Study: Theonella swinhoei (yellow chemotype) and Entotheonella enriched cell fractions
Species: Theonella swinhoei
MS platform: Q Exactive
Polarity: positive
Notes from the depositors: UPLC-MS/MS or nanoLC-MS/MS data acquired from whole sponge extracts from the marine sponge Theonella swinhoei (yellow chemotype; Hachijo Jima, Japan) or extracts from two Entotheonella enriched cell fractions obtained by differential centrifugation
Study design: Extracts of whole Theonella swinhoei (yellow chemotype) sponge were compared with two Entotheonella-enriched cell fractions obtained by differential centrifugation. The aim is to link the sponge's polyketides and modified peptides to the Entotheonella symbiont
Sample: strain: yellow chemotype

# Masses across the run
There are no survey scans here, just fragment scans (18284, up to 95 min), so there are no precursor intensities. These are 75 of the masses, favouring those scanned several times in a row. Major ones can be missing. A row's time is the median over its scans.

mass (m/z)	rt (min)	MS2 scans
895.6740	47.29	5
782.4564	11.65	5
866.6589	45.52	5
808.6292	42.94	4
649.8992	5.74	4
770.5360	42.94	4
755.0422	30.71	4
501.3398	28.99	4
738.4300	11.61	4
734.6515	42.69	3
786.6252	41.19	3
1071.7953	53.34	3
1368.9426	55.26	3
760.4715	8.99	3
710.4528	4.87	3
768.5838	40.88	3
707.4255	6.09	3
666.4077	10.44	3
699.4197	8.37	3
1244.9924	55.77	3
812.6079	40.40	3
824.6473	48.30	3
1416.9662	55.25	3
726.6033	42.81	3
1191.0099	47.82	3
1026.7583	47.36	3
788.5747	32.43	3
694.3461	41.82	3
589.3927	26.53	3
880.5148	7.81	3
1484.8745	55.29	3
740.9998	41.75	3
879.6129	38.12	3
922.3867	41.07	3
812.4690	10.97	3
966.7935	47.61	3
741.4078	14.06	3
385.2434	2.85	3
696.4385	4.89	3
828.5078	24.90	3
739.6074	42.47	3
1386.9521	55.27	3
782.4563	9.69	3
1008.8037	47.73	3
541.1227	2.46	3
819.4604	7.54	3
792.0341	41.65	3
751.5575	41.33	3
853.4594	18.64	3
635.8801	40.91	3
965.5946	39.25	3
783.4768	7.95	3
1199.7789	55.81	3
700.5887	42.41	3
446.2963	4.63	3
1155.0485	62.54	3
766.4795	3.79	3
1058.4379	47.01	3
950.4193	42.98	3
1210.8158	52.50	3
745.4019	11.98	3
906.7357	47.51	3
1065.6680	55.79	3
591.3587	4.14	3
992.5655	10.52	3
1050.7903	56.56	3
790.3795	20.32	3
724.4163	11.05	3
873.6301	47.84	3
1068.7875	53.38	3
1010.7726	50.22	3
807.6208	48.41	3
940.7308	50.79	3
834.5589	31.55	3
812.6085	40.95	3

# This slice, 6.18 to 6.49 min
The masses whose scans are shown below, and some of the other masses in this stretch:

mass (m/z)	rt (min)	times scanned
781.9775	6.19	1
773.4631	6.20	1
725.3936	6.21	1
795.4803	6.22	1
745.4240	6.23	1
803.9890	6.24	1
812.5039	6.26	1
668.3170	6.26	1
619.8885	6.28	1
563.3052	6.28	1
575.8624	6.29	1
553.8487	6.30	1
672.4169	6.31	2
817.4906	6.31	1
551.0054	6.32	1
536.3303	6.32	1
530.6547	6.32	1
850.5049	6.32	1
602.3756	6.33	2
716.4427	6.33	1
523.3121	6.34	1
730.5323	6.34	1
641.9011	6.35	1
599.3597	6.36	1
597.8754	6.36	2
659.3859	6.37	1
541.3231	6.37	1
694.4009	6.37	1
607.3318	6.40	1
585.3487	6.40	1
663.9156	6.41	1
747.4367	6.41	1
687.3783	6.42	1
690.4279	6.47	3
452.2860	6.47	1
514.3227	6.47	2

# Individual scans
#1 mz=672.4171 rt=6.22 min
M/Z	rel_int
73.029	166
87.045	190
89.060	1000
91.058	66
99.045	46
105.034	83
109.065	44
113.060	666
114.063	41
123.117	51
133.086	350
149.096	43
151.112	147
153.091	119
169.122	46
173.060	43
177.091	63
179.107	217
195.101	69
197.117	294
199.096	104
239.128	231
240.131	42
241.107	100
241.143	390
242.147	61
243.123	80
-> Ion formula probably C31H62NO14+.
Peak formulas, by exact mass:
- 243.123: C12H19O5+
- 241.143: C13H21O4+
- 241.107: C12H17O5+
- 239.128: C13H19O4+
- 199.096: C10H15O4+
- 197.117: C11H17O3+
- 195.101: C11H15O3+
- 179.107: C11H15O2+
- 177.091: C11H13O2+
- 169.122: C10H17O2+
- 153.091: C9H13O2+
- 151.112: C10H15O+
- 149.096: C10H13O+
- 123.117: C9H15+
- 113.060: C6H9O2+
- 109.065: C7H9O+
- 105.034: C7H5O+
- 99.045: C5H7O2+
- 89.060: C4H9O2+
- 87.045: C4H7O2+
- 73.029: C3H5O2+

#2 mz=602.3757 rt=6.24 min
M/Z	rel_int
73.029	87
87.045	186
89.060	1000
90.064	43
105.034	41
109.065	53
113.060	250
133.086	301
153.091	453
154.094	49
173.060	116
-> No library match. No confident formula. Fragments with one fitting formula: 89.060 C4H9O2+, 87.045 C4H7O2+, 73.029 C3H5O2+. Often a marker: 89.060 (polyethylene glycol unit); isomers are possible.

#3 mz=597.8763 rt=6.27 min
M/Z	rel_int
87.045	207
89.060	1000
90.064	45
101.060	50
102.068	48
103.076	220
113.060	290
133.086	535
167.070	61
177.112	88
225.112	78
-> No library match. No confident formula. Fragments with one fitting formula: 89.060 C4H9O2+, 87.045 C4H7O2+. Often a marker: 89.060 (polyethylene glycol unit); isomers are possible.

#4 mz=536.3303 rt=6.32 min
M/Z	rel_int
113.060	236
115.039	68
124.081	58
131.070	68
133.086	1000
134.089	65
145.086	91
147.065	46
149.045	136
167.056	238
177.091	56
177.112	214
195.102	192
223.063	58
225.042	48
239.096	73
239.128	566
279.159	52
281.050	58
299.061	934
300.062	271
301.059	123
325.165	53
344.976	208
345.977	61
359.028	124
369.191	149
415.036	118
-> Likely siloxane background ion.

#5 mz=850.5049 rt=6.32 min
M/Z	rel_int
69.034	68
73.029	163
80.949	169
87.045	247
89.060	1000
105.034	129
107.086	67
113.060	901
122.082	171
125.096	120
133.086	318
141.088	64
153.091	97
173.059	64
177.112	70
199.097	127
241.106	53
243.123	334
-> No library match. No confident formula. Fragments with one fitting formula: 122.082 C4H12NO3+, 89.060 C4H9O2+, 87.045 C4H7O2+, 73.029 C3H5O2+. Often a marker: 89.060 (polyethylene glycol unit); isomers are possible.

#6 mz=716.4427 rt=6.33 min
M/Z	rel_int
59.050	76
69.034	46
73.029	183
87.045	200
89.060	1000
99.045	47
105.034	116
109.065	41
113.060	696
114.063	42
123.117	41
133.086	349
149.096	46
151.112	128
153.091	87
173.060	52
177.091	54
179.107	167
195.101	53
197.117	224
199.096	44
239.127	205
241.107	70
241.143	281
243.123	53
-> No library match. Formula candidates: C33H66NO15+ 0.11. Fragments with one fitting formula: 89.060 C4H9O2+, 87.045 C4H7O2+, 73.029 C3H5O2+, 59.050 C3H7O+. Often a marker: 89.060 (polyethylene glycol unit); isomers are possible.

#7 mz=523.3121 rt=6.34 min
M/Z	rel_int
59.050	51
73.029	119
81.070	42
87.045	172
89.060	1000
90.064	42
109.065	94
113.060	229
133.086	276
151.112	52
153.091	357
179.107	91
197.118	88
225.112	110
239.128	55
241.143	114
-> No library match. Formula candidates: C25H47O11+ 0.26. Fragments with one fitting formula: 89.060 C4H9O2+, 87.045 C4H7O2+, 73.029 C3H5O2+, 59.050 C3H7O+. Often a marker: 89.060 (polyethylene glycol unit); isomers are possible.

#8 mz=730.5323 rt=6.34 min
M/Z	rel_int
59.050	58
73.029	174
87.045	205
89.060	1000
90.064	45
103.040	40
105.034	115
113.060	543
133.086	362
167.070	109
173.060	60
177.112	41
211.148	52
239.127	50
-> Ion formula probably C36H76NO13+. The call may need more than this one scan.
Structure candidates for C36H72O13 [M+NH4]+, most likely first:
- CC(O)COC(C)COC(C)COC(C)COC(C)COC(C)COC(C)COC(C)COC(C)COC(C)COC(C)COCC1CO1 (in silico) 0.10
- something else 0.90
Peak formulas, by exact mass:
- 239.127: C13H19O4+
- 211.148: C16H19+
- 177.112: C8H17O4+
- 167.070: C9H11O3+
- 113.060: C6H9O2+
- 105.034: C7H5O+
- 103.040: C4H7O3+
- 89.060: C4H9O2+
- 87.045: C4H7O2+
- 73.029: C3H5O2+
- 59.050: C3H7O+

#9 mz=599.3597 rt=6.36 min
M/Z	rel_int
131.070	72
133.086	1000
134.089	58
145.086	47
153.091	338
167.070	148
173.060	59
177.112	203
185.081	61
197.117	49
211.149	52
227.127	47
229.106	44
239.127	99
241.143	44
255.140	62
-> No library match. Formula candidates: C35H51O8+ 0.15.

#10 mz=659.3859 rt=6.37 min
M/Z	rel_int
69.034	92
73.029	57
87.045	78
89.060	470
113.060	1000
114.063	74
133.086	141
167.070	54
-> Ion formula probably C30H59O15+. Another ion of the same compound would help confirm this.
Peak formulas, by exact mass:
- 167.070: C9H11O3+
- 113.060: C6H9O2+
- 89.060: C4H9O2+
- 87.045: C4H7O2+
- 73.029: C3H5O2+
- 69.034: C4H5O+

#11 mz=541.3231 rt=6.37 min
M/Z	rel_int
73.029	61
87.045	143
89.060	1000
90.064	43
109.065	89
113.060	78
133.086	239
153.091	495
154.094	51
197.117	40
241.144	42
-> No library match. Formula candidates: C25H49O12+ 0.61. Top candidate: [M+H]+ of C25H48O12. Assuming C25H49O12+: fragments: 241.144 C13H21O4+, 197.117 C11H17O3+, 153.091 C9H13O2+, 113.060 C6H9O2+, 109.065 C7H9O+, 89.060 C4H9O2+, 87.045 C4H7O2+, 73.029 C3H5O2+.

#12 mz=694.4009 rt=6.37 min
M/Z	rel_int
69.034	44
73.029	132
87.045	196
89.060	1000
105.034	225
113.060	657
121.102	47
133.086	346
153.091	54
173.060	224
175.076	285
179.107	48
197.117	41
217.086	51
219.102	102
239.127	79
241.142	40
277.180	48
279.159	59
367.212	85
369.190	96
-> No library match. Formula candidates: C33H60NO14+ 0.15. Fragments with one fitting formula: 89.060 C4H9O2+, 87.045 C4H7O2+, 73.029 C3H5O2+. Often a marker: 89.060 (polyethylene glycol unit); isomers are possible.

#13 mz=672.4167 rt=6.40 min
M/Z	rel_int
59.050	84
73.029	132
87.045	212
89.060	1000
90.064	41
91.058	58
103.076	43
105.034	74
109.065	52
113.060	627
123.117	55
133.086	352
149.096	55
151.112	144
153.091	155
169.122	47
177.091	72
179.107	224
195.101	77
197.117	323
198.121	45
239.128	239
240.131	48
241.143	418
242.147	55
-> Ion formula probably C31H62NO14+.
Peak formulas, by exact mass:
- 241.143: C13H21O4+
- 239.128: C13H19O4+
- 197.117: C11H17O3+
- 195.101: C11H15O3+
- 179.107: C11H15O2+
- 177.091: C11H13O2+
- 169.122: C10H17O2+
- 153.091: C9H13O2+
- 151.112: C10H15O+
- 149.096: C10H13O+
- 123.117: C9H15+
- 113.060: C6H9O2+
- 109.065: C7H9O+
- 105.034: C7H5O+
- 103.076: C5H11O2+
- 89.060: C4H9O2+
- 87.045: C4H7O2+
- 73.029: C3H5O2+
- 59.050: C3H7O+

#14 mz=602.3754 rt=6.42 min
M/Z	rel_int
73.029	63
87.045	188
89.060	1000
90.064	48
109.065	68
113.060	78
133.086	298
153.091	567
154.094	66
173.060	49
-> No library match. No confident formula. Fragments with one fitting formula: 89.060 C4H9O2+, 87.045 C4H7O2+, 73.029 C3H5O2+. Often a marker: 89.060 (polyethylene glycol unit); isomers are possible.

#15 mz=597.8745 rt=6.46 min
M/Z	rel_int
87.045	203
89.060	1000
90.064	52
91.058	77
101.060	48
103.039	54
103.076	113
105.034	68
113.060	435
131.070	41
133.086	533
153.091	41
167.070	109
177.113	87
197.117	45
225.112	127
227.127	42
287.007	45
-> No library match. No confident formula. Fragments with one fitting formula: 89.060 C4H9O2+, 87.045 C4H7O2+. Often a marker: 89.060 (polyethylene glycol unit); isomers are possible.

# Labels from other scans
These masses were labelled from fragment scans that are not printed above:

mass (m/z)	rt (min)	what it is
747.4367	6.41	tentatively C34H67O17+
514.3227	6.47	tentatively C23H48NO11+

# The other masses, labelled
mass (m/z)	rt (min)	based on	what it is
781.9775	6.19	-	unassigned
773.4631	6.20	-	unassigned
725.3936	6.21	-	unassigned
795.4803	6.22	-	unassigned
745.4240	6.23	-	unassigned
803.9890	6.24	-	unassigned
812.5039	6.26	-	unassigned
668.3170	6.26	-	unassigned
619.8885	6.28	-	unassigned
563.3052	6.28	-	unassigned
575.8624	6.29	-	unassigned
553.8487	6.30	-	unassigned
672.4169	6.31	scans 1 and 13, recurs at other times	tentatively C31H62NO14+ (perhaps background, or a peak's tail)
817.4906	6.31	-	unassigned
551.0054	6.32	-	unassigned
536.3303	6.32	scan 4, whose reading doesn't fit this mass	unassigned
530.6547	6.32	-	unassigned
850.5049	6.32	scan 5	unassigned
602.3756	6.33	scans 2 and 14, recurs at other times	unassigned (perhaps background, or a peak's tail)
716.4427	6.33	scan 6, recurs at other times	unassigned (perhaps background, or a peak's tail)
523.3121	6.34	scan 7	unassigned
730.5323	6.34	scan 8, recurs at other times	tentatively C36H76NO13+ (perhaps background, or a peak's tail)
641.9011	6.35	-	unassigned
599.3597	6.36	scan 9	unassigned
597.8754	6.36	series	probably a PEG-type polymer or detergent, one of a series with steps of C2H4O
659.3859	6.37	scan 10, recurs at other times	tentatively C30H59O15+ (perhaps background, or a peak's tail)
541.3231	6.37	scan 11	unassigned
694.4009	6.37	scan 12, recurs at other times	unassigned (perhaps background, or a peak's tail)
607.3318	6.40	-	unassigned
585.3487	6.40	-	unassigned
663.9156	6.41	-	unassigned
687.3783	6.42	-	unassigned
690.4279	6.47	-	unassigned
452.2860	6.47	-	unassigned